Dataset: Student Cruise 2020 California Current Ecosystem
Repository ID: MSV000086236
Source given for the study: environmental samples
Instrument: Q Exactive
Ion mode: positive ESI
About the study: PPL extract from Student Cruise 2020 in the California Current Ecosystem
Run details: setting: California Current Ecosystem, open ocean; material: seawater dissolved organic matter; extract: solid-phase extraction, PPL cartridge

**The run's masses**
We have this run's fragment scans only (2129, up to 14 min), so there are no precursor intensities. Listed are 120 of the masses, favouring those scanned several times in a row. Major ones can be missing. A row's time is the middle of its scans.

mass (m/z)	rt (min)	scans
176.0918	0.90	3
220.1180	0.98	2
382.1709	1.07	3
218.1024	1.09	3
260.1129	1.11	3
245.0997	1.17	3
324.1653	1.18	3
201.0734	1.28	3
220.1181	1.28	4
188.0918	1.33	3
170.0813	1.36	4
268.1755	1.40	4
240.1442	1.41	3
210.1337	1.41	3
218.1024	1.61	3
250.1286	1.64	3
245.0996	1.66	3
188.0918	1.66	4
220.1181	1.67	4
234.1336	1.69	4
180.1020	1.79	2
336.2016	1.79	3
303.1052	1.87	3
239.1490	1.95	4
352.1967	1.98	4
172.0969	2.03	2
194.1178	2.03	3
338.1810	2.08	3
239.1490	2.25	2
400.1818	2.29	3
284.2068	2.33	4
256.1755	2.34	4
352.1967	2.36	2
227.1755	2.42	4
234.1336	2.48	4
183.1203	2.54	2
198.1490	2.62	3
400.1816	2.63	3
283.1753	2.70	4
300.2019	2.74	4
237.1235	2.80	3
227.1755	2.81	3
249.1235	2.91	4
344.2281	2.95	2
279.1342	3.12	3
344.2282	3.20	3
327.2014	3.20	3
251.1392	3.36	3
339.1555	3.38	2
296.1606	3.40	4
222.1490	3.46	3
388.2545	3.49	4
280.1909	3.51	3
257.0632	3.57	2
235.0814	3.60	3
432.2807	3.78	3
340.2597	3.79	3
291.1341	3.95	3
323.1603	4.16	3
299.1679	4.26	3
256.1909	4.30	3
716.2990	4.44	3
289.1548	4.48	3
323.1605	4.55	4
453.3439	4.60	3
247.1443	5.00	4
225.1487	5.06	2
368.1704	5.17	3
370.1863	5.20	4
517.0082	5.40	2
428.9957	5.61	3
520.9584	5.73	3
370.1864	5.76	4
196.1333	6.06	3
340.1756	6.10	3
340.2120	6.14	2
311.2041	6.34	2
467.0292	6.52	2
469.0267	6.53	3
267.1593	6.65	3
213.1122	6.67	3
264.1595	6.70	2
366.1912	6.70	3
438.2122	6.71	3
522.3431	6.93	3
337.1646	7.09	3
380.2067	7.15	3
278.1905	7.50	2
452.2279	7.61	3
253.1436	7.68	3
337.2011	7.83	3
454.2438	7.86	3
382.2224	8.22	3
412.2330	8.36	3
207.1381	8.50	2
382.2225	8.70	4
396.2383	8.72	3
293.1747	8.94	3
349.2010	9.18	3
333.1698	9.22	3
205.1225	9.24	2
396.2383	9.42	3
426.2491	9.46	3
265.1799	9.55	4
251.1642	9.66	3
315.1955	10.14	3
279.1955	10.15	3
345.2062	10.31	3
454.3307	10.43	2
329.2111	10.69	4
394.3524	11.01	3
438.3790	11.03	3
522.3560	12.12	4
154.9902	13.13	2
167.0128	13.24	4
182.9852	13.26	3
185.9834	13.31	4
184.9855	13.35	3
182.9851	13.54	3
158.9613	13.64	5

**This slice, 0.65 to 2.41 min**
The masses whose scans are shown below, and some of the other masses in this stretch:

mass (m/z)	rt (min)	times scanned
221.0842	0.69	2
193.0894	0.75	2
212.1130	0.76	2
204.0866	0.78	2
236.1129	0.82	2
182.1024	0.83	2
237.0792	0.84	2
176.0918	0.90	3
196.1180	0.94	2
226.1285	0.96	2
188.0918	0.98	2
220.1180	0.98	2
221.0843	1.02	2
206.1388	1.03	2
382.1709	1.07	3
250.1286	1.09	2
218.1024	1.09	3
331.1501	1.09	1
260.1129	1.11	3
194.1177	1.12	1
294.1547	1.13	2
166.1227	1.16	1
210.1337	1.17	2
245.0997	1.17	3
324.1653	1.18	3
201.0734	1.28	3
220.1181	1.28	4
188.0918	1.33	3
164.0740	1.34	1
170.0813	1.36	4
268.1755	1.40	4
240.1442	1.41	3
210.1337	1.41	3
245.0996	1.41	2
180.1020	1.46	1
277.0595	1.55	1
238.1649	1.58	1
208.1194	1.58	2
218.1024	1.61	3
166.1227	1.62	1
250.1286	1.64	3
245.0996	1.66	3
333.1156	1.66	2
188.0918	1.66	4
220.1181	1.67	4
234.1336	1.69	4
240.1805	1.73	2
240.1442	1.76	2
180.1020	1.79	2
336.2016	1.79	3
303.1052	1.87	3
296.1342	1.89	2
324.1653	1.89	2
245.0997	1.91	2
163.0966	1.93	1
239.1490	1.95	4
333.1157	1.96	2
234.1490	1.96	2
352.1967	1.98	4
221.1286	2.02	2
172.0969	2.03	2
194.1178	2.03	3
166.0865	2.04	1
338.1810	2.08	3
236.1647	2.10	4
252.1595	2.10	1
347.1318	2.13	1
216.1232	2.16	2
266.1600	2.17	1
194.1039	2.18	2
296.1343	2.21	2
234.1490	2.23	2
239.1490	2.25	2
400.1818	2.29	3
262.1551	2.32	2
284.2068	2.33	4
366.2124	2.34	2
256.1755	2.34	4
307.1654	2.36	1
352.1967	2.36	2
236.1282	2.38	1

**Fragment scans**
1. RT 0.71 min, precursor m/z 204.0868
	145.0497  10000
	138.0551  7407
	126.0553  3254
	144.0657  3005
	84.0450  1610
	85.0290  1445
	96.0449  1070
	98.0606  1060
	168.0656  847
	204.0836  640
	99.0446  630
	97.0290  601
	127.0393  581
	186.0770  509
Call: Ion formula C8H14NO5+; adduct and structure open. May be an in-source fragment.
Annotated peaks: 84.0450: C4H6NO+; 85.0290: C4H5O2+; 96.0449: C5H6NO+; 97.0290: C5H5O2+; 98.0606: C5H8NO+; 99.0446: C5H7O2+; 126.0553: C6H8NO2+ (C2H6O3 lost); 127.0393: C6H7O3+ (C2H7NO2 lost); 138.0551: C7H8NO2+; 144.0657: C6H10NO3+ (C2H4O2 lost); 145.0497: C6H9O4+ (C2H5NO lost); 168.0656: C8H10NO3+ (2 H2O lost); 186.0770: C8H12NO4+ (H2O lost)

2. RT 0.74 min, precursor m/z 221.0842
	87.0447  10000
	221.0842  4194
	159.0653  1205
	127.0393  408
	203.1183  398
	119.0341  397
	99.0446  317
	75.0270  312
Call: Tentative composition C9H17O4S+.
Annotated peaks: 87.0447: C4H7O2+; 127.0393: C6H7O3+; 159.0653: C7H11O4+ (C2H6S lost); 221.0842: C9H17O4S+ (precursor)

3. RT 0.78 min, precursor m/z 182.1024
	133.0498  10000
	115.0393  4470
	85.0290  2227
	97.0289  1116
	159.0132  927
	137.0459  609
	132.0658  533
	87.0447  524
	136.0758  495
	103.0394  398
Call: C6H16NO5+; most likely C6H12O5 as [M+NH4]+. No structure assigned. Class: Organooxygen compounds.
Candidates for C6H12O5 [M+NH4]+, with the chance of each: Methyl alpha-arabinofuranoside, COC1OC(CO)C(O)C1O (0.23); COC1OCC(O)C(O)C1O (0.21); 2-(hydroxymethyl)-2-methoxyoxolane-3,4-diol, COC1(CO)OCC(O)C1O (0.03); 4-(hydroxymethyl)-2-methoxyoxolane-3,4-diol, COC1OCC(O)(CO)C1O (in silico) (0.03); not listed (0.50)
Annotated peaks: 85.0290: C4H5O2+; 87.0447: C4H7O2+; 97.0289: C5H5O2+; 115.0393: C5H7O3+; 133.0498: C5H9O4+

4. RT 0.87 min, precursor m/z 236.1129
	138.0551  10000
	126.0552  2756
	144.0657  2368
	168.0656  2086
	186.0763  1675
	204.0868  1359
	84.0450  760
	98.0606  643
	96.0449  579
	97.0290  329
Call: [M+H]+ of Methyl 2-acetamido-2-deoxy-beta-D-glucopyranoside (C9H17NO6); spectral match. COC1OC(CO)C(O)C(O)C1NC(C)=O. (Organic oxygen compounds / Organooxygen compounds).
Annotated peaks: 84.0450: C4H6NO+; 96.0449: C5H6NO+; 126.0552: C6H8NO2+; 138.0551: C7H8NO2+; 144.0657: C6H10NO3+ (C3H8O3 lost); 168.0656: C8H10NO3+; 186.0763: C8H12NO4+; 204.0868: C8H14NO5+ HexNAc oxonium

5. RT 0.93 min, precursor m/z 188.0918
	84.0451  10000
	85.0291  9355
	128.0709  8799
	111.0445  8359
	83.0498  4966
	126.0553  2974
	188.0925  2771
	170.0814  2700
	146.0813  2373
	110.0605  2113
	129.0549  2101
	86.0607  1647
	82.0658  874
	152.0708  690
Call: Ion formula C8H14NO4+; adduct and structure open. Class: Organooxygen compounds. May be an in-source fragment.
Annotated peaks: 82.0658: C5H8N+; 83.0498: C5H7O+; 84.0451: C4H6NO+; 85.0291: C4H5O2+; 86.0607: C4H8NO+; 110.0605: C6H8NO+ (C2H6O3 lost); 111.0445: C6H7O2+ (C2H7NO2 lost); 126.0553: C6H8NO2+ (C2H6O2 lost); 128.0709: C6H10NO2+ (C2H4O2 lost); 129.0549: C6H9O3+ (C2H5NO lost); 146.0813: C6H12NO3+ (C2H2O lost); 152.0708: C8H10NO2+ (2 H2O lost); 170.0814: C8H12NO3+ (H2O lost); 188.0925: C8H14NO4+ (precursor)

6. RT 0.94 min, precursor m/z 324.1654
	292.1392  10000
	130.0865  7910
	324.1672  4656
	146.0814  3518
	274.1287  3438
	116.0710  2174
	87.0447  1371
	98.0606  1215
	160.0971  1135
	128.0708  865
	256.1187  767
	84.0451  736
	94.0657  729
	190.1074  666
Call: Ion formula C13H26NO8+; adduct and structure open. Class: Organooxygen compounds.
Annotated peaks: 84.0451: C4H6NO+; 87.0447: C4H7O2+; 94.0657: C6H8N+; 98.0606: C5H8NO+; 116.0710: C5H10NO2+; 128.0708: C6H10NO2+; 130.0865: C6H12NO2+; 146.0814: C6H12NO3+; 160.0971: C7H14NO3+; 190.1074: C8H16NO4+; 256.1187: C12H18NO5+; 274.1287: C12H20NO6+; 292.1392: C12H22NO7+ (CH4O lost); 324.1672: C13H26NO8+ (precursor)

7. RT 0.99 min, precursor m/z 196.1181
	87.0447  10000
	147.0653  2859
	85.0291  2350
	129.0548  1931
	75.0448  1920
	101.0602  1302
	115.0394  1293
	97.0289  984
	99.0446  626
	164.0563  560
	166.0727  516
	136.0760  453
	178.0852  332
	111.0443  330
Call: Ion formula C7H18NO5+; adduct and structure open. Class: Organooxygen compounds.
Annotated peaks: 75.0448: C3H7O2+; 85.0291: C4H5O2+; 87.0447: C4H7O2+; 97.0289: C5H5O2+; 99.0446: C5H7O2+; 101.0602: C5H9O2+; 115.0394: C5H7O3+; 129.0548: C6H9O3+; 147.0653: C6H11O4+

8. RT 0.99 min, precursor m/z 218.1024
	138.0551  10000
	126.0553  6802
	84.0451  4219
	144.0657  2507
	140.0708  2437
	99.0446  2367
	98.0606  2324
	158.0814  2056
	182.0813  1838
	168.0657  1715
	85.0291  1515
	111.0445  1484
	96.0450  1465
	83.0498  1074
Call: Ion formula C9H16NO5+; adduct and structure open. May be an in-source fragment.
Annotated peaks: 83.0498: C5H7O+; 84.0451: C4H6NO+; 85.0291: C4H5O2+; 96.0450: C5H6NO+; 98.0606: C5H8NO+; 99.0446: C5H7O2+; 111.0445: C6H7O2+; 126.0553: C6H8NO2+ (C3H8O3 lost); 138.0551: C7H8NO2+; 140.0708: C7H10NO2+ (C2H6O3 lost); 144.0657: C6H10NO3+ (C3H6O2 lost); 158.0814: C7H12NO3+ (C2H4O2 lost); 168.0657: C8H10NO3+; 182.0813: C9H12NO3+ (2 H2O lost)

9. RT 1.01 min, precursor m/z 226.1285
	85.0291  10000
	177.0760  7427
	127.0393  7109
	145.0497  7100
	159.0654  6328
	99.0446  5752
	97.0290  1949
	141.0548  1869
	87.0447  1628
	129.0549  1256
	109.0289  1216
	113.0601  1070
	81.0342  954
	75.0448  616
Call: C8H20NO6+; most likely C8H16O6 as [M+NH4]+. No structure assigned.
Annotated peaks: 75.0448: C3H7O2+; 81.0342: C5H5O+; 85.0291: C4H5O2+; 87.0447: C4H7O2+; 97.0290: C5H5O2+; 99.0446: C5H7O2+; 109.0289: C6H5O2+; 113.0601: C6H9O2+; 127.0393: C6H7O3+; 129.0549: C6H9O3+; 141.0548: C7H9O3+; 145.0497: C6H9O4+; 159.0654: C7H11O4+; 177.0760: C7H13O5+

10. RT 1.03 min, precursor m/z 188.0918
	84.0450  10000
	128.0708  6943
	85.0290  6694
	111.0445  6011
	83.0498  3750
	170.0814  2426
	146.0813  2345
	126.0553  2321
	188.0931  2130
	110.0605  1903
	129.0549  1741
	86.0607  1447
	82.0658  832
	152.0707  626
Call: Ion formula C8H14NO4+; adduct and structure open. Class: Organooxygen compounds. May be an in-source fragment.
Annotated peaks: 82.0658: C5H8N+; 83.0498: C5H7O+; 84.0450: C4H6NO+; 85.0290: C4H5O2+; 86.0607: C4H8NO+; 110.0605: C6H8NO+ (C2H6O3 lost); 111.0445: C6H7O2+ (C2H7NO2 lost); 126.0553: C6H8NO2+ (C2H6O2 lost); 128.0708: C6H10NO2+ (C2H4O2 lost); 129.0549: C6H9O3+ (C2H5NO lost); 146.0813: C6H12NO3+ (C2H2O lost); 152.0707: C8H10NO2+ (2 H2O lost); 170.0814: C8H12NO3+ (H2O lost); 188.0931: C8H14NO4+ (precursor)

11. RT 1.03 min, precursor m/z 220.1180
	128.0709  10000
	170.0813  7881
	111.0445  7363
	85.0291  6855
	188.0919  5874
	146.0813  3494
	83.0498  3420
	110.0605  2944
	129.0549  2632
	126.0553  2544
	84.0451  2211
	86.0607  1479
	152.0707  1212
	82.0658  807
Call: C9H18NO5+; most likely C9H17NO5 as [M+H]+. No structure assigned. Class: Organooxygen compounds.
Annotated peaks: 82.0658: C5H8N+; 83.0498: C5H7O+; 84.0451: C4H6NO+; 85.0291: C4H5O2+; 86.0607: C4H8NO+; 110.0605: C6H8NO+; 111.0445: C6H7O2+; 126.0553: C6H8NO2+; 128.0709: C6H10NO2+ (C3H8O3 lost); 129.0549: C6H9O3+ (C3H9NO2 lost); 146.0813: C6H12NO3+ (C3H6O2 lost); 152.0707: C8H10NO2+; 170.0813: C8H12NO3+; 188.0919: C8H14NO4+ (CH4O lost)

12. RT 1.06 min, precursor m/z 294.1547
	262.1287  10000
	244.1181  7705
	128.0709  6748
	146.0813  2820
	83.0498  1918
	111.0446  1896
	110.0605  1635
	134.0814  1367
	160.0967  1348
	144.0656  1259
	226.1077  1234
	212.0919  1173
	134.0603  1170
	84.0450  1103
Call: C12H24NO7+; most likely C12H23NO7 as [M+H]+. No structure assigned. Class: Organooxygen compounds.
Annotated peaks: 83.0498: C5H7O+; 84.0450: C4H6NO+; 110.0605: C6H8NO+; 111.0446: C6H7O2+; 128.0709: C6H10NO2+; 134.0603: C8H8NO+; 134.0814: C5H12NO3+; 144.0656: C6H10NO3+; 146.0813: C6H12NO3+; 160.0967: C7H14NO3+; 212.0919: C10H14NO4+; 226.1077: C11H16NO4+; 244.1181: C11H18NO5+; 262.1287: C11H20NO6+ (CH4O lost)

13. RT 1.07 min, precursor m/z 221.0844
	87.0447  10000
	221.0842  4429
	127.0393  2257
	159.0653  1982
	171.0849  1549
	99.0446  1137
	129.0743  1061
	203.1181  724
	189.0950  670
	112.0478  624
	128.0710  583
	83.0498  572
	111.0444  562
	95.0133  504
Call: Ion formula C9H17O4S+; adduct and structure open.
Annotated peaks: 83.0498: C5H7O+; 87.0447: C4H7O2+; 95.0133: C5H3O2+; 99.0446: C5H7O2+; 111.0444: C6H7O2+; 127.0393: C6H7O3+; 129.0743: C7H13S+ (C2H4O4 lost); 159.0653: C7H11O4+ (C2H6S lost); 221.0842: C9H17O4S+ (precursor)

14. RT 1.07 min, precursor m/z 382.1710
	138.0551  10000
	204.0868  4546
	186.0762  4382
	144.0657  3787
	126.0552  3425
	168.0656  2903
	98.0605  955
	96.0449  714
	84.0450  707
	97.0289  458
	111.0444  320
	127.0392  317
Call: C15H28NO10+; most likely C15H27NO10 as [M+H]+. No structure assigned. Class: Organooxygen compounds.
Annotated peaks: 84.0450: C4H6NO+; 96.0449: C5H6NO+; 97.0289: C5H5O2+; 98.0605: C5H8NO+; 126.0552: C6H8NO2+; 138.0551: C7H8NO2+; 144.0657: C6H10NO3+; 168.0656: C8H10NO3+; 186.0762: C8H12NO4+; 204.0868: C8H14NO5+

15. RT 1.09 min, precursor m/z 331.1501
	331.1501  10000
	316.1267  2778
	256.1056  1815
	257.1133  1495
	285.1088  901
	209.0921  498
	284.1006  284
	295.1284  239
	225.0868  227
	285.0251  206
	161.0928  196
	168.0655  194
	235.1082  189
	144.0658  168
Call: C14H23N2O7+; most likely C14H22N2O7 as [M+H]+. No structure assigned. Class: Carboxylic acids and derivatives.
Annotated peaks: 144.0658: C6H10NO3+; 161.0928: C6H13N2O3+; 168.0655: C8H10NO3+; 209.0921: C10H13N2O3+; 225.0868: C10H13N2O4+; 235.1082: C12H15N2O3+; 256.1056: C11H16N2O5+•; 257.1133: C11H17N2O5+ (C3H6O2 lost); 284.1006: C12H16N2O6+•; 285.1088: C12H17N2O6+ (C2H6O lost); 316.1267: C13H20N2O7+•; 331.1501: C14H23N2O7+ (precursor)

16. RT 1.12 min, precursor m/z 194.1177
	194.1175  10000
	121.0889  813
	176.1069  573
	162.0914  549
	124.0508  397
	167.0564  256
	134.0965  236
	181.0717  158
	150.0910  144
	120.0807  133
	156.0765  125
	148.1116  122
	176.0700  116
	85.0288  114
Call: Ion formula C11H16NO2+; adduct and structure open.
Annotated peaks: 85.0288: C4H5O2+; 120.0807: C8H10N+ (C3H6O2 lost); 121.0889: C8H11N+•; 134.0965: C9H12N+ (C2H4O2 lost); 148.1116: C10H14N+ (CH2O2 lost); 150.0910: C9H12NO+ (C2H4O lost); 162.0914: C10H12NO+ (CH4O lost); 176.1069: C11H14NO+ (H2O lost); 194.1175: C11H16NO2+ (precursor)

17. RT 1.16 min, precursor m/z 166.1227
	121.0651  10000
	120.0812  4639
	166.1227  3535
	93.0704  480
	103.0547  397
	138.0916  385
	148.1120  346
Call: Ion formula C10H16NO+; adduct and structure open.
Annotated peaks: 93.0704: C7H9+ (C3H7NO lost); 120.0812: C8H10N+ (C2H6O lost); 121.0651: C8H9O+ (C2H7N lost); 166.1227: C10H16NO+ (precursor)

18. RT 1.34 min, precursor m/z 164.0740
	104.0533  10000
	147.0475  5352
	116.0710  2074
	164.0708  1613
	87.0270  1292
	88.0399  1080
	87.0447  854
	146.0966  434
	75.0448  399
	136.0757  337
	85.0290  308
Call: Ion formula C6H14NO2S+; adduct and structure open.
Annotated peaks: 87.0270: C4H7S+ (C2H7NO2 lost); 87.0447: C4H7O2+ (C2H7NS lost); 88.0399: C3H6NO2+ (C3H8S lost); 104.0533: C4H10NS+ (C2H4O2 lost); 116.0710: C5H10NO2+ (CH4S lost); 147.0475: C6H11O2S+ (NH3 lost)

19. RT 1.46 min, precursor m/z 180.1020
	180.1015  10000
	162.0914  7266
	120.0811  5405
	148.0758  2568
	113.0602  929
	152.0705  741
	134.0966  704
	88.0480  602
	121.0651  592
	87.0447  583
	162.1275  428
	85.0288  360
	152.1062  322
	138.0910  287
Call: C10H14NO2+; most likely C10H13NO2 as [M+H]+. No structure assigned.
Annotated peaks: 85.0288: C4H5O2+ (C6H9N lost); 87.0447: C4H7O2+ (C6H7N lost); 113.0602: C6H9O2+ (C4H5N lost); 120.0811: C8H10N+ (C2H4O2 lost); 121.0651: C8H9O+ (C2H5NO lost); 134.0966: C9H12N+ (CH2O2 lost); 148.0758: C9H10NO+ (CH4O lost); 152.0705: C8H10NO2+ (C2H4 lost); 162.0914: C10H12NO+ (H2O lost); 180.1015: C10H14NO2+ (precursor)

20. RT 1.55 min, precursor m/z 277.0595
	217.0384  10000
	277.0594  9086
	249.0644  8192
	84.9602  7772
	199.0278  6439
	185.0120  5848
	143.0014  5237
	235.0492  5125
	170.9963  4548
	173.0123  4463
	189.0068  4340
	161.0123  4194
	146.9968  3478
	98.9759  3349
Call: Probably not a sample metabolite as such: calcium adduct ion, CaC9H17O7+.

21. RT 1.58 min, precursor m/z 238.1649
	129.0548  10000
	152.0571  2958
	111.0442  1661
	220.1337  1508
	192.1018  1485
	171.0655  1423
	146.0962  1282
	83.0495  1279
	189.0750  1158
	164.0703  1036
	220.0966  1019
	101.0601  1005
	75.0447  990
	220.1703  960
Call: Tentative composition C10H24NO5+.
Annotated peaks: 75.0447: C3H7O2+; 83.0495: C5H7O+; 101.0601: C5H9O2+; 111.0442: C6H7O2+; 129.0548: C6H9O3+

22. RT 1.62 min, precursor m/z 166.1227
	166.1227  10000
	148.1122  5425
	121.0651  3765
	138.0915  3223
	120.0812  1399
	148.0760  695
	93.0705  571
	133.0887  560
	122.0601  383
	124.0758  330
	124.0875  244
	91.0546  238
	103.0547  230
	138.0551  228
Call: Ion formula C10H16NO+; adduct and structure open.
Annotated peaks: 91.0546: C7H7+ (C3H9NO lost); 93.0705: C7H9+ (C3H7NO lost); 103.0547: C8H7+; 120.0812: C8H10N+ (C2H6O lost); 121.0651: C8H9O+ (C2H7N lost); 122.0601: C7H8NO+ (C3H8 lost); 124.0758: C7H10NO+ (C3H6 lost); 138.0915: C8H12NO+ (C2H4 lost); 148.1122: C10H14N+ (H2O lost); 166.1227: C10H16NO+ (precursor)

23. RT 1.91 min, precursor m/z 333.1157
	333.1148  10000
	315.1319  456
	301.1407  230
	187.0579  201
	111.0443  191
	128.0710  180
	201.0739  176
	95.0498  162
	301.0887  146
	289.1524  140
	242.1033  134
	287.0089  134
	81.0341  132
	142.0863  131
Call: Tentative composition C12H22NaO9+. This scan alone may not settle the call.

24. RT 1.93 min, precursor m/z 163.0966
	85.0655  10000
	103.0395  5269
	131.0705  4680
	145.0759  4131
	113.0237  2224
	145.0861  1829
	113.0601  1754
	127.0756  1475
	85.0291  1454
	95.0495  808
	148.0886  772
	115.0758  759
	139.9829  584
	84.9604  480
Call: Ion formula C7H15O4+; adduct and structure open.
Annotated peaks: 85.0291: C4H5O2+; 85.0655: C5H9O+ (C2H6O3 lost); 95.0495: C6H7O+; 103.0395: C4H7O3+ (C3H8O lost); 113.0601: C6H9O2+; 115.0758: C6H11O2+ (CH4O2 lost); 127.0756: C7H11O2+ (2 H2O lost); 131.0705: C6H11O3+ (CH4O lost)

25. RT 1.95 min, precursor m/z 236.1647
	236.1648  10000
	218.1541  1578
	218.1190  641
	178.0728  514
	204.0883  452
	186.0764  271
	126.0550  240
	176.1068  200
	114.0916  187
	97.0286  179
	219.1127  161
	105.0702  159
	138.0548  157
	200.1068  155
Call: C14H22NO2+; most likely C14H21NO2 as [M+H]+. No structure assigned.
Annotated peaks: 97.0286: C5H5O2+; 105.0702: C8H9+; 114.0916: C6H12NO+; 126.0550: C6H8NO2+; 138.0548: C7H8NO2+ (C7H14 lost); 176.1068: C11H14NO+ (C3H8O lost); 218.1541: C14H20NO+ (H2O lost); 236.1648: C14H22NO2+ (precursor)

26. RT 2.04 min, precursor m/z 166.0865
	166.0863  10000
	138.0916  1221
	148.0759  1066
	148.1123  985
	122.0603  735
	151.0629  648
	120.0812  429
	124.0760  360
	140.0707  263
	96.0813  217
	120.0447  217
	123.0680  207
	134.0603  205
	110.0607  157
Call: Ion formula C9H12NO2+; adduct and structure open.
Annotated peaks: 96.0813: C6H10N+ (C3H2O2 lost); 110.0607: C6H8NO+ (C3H4O lost); 120.0447: C7H6NO+ (C2H6O lost); 120.0812: C8H10N+ (CH2O2 lost); 122.0603: C7H8NO+ (C2H4O lost); 123.0680: C7H9NO+•; 124.0760: C7H10NO+ (C2H2O lost); 134.0603: C8H8NO+ (CH4O lost); 138.0916: C8H12NO+ (CO lost); 140.0707: C7H10NO2+ (C2H2 lost); 148.0759: C9H10NO+ (H2O lost); 151.0629: C8H9NO2+•; 166.0863: C9H12NO2+ (precursor)

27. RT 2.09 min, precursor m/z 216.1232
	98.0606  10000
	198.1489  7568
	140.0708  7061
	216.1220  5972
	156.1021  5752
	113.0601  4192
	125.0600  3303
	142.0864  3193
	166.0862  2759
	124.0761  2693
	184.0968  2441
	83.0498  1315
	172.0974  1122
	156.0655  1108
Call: Neutral losses: CH4O to 184.0968, C2H4O2 to 156.1021, C3H9NO2 to 125.0600. Low-mass fragments fit 172.0974 C8H14NO3+, 156.1021 C8H14NO2+, 156.0655 C7H10NO3+, 142.0864 C7H12NO2+, 140.0708 C7H10NO2+, 125.0600 C7H9O2+, 124.0761 C7H10NO+, 113.0601 C6H9O2+, 98.0606 C5H8NO+, 83.0498 C5H7O+. No formula scored well. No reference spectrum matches.

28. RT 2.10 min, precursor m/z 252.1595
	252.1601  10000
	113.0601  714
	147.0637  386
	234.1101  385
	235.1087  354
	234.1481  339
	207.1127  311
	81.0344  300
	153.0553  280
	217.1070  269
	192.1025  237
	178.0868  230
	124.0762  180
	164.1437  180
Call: Ion formula C14H22NO3+; adduct and structure open.
Annotated peaks: 81.0344: C5H5O+; 113.0601: C6H9O2+; 124.0762: C7H10NO+; 153.0553: C8H9O3+ (C6H13N lost); 164.1437: C11H18N+ (C3H4O3 lost); 178.0868: C10H12NO2+ (C4H10O lost); 192.1025: C11H14NO2+ (C3H8O lost); 252.1601: C14H22NO3+ (precursor)

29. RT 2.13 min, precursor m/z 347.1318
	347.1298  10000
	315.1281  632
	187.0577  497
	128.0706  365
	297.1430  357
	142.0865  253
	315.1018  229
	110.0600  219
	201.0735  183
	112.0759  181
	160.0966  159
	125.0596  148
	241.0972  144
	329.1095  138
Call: Neutral losses: C6H10O4 to 201.0735. Low-mass fragments fit 142.0865 C7H12NO2+, 128.0706 C6H10NO2+, 125.0596 C7H9O2+, 112.0759 C6H10NO+, 110.0600 C6H8NO+. No formula scored well. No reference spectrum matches.

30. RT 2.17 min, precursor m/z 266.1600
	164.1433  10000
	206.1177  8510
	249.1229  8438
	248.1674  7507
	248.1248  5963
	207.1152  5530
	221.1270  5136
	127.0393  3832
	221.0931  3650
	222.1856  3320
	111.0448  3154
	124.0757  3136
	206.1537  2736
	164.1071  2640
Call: Tentative composition C11H24NO6+. This spectrum alone may not be enough to confirm it.

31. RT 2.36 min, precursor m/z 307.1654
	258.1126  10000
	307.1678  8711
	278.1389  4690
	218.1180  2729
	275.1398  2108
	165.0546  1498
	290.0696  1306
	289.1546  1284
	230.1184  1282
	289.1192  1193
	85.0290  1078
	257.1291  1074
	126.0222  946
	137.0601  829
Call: C16H23N2O4+; most likely C16H22N2O4 as [M+H]+. No structure assigned.
Candidates for C16H22N2O4 [M+H]+, with the chance of each: Diatretol, COC1(CC(C)C)NC(=O)C(O)(Cc2ccccc2)NC1=O (0.10); not listed (0.90)
Annotated peaks: 85.0290: C4H5O2+; 137.0601: C8H9O2+; 165.0546: C9H9O3+; 218.1180: C13H16NO2+ (C3H7NO2 lost); 230.1184: C14H16NO2+ (C2H7NO2 lost); 257.1291: C15H17N2O2+; 258.1126: C15H16NO3+; 275.1398: C15H19N2O3+ (CH4O lost); 278.1389: C15H20NO4+ (CH3N lost); 307.1678: C16H23N2O4+ (precursor)

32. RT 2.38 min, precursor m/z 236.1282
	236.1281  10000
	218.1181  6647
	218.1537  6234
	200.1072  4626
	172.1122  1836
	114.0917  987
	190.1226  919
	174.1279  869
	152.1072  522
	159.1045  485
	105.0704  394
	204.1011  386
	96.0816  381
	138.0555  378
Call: Ion formula C13H18NO3+; adduct and structure open.
Annotated peaks: 96.0816: C6H10N+; 105.0704: C8H9+; 114.0917: C6H12NO+; 138.0555: C7H8NO2+ (C6H10O lost); 152.1072: C9H14NO+ (C4H4O2 lost); 172.1122: C12H14N+ (CH2O2 + H2O lost); 174.1279: C12H16N+ (CH2O3 lost); 190.1226: C12H16NO+ (CH2O2 lost); 200.1072: C13H14NO+ (2 H2O lost); 218.1181: C13H16NO2+ (H2O lost); 236.1281: C13H18NO3+ (precursor)

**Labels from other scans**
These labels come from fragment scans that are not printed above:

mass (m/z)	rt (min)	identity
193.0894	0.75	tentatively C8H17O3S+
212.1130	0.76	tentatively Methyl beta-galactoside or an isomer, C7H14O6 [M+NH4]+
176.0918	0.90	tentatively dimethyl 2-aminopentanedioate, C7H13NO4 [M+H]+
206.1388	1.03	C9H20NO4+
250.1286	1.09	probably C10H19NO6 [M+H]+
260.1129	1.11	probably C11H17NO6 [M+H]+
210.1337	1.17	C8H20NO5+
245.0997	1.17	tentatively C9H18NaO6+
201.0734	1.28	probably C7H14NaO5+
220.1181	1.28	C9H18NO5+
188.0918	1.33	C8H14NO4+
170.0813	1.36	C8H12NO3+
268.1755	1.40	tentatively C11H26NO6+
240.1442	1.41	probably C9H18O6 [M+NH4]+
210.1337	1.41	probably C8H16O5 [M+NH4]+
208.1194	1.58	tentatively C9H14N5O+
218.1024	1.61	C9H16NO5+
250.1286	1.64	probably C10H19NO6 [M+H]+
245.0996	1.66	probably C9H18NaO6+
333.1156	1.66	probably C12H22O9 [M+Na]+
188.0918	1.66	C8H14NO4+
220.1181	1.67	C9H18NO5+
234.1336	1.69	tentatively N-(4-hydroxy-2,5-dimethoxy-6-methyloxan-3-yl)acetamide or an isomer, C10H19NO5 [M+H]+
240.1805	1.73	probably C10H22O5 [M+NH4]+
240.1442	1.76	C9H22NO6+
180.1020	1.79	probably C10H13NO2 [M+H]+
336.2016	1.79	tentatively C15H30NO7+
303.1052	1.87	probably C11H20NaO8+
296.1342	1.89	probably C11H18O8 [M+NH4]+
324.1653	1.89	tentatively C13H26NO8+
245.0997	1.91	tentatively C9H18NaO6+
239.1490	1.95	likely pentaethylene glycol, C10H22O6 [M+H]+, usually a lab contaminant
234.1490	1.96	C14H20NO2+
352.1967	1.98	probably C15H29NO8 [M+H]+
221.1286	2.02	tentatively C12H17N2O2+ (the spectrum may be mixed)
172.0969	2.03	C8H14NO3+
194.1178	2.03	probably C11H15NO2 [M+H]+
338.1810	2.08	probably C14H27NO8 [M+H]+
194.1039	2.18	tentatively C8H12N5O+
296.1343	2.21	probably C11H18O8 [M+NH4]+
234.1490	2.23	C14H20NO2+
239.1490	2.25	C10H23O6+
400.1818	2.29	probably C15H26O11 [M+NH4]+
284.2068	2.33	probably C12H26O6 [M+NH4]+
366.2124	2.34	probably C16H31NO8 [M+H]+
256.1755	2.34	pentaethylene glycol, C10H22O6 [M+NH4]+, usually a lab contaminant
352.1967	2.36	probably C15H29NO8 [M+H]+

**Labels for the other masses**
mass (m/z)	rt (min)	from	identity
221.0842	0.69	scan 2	tentatively C9H17O4S+
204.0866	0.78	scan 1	C8H14NO5+
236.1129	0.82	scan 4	putatively Methyl 2-acetamido-2-deoxy-beta-D-glucopyranoside, C9H17NO6 [M+H]+
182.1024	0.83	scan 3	probably C6H12O5 [M+NH4]+
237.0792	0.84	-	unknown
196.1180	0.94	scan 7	C7H18NO5+
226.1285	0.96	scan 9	probably C8H16O6 [M+NH4]+
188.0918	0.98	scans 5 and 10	C8H14NO4+
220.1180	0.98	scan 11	probably C9H17NO5 [M+H]+
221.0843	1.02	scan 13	C9H17O4S+
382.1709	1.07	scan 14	probably C15H27NO10 [M+H]+
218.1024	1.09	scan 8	C9H16NO5+
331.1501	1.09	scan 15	probably C14H22N2O7 [M+H]+
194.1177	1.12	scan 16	C11H16NO2+
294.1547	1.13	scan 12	probably C12H23NO7 [M+H]+
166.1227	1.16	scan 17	C10H16NO+
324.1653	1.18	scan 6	C13H26NO8+
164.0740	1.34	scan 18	C6H14NO2S+
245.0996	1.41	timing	probably [M+Na]+ of the molecule that gives 240.1442 (C9H18O6)
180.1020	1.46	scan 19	probably C10H13NO2 [M+H]+
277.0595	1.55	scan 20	probably a calcium adduct ion
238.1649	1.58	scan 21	tentatively C10H24NO5+
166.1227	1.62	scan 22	C10H16NO+
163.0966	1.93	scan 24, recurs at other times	C7H15O4+ (perhaps background, or a peak's tail)
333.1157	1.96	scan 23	tentatively C12H22NaO9+
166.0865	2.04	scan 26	C9H12NO2+
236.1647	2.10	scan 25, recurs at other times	probably C14H21NO2 [M+H]+ (perhaps background, or a peak's tail)
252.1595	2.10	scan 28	C14H22NO3+
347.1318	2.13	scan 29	unknown
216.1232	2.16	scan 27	unknown
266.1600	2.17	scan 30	tentatively C11H24NO6+
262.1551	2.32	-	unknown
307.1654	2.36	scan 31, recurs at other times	probably C16H22N2O4 [M+H]+ (perhaps background, or a peak's tail)
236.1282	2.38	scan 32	C13H18NO3+

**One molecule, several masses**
- At 1.41 min, 2 masses probably come from one molecule, C9H18O6: 240.1442 [M+NH4]+ and 245.0996 [M+Na]+.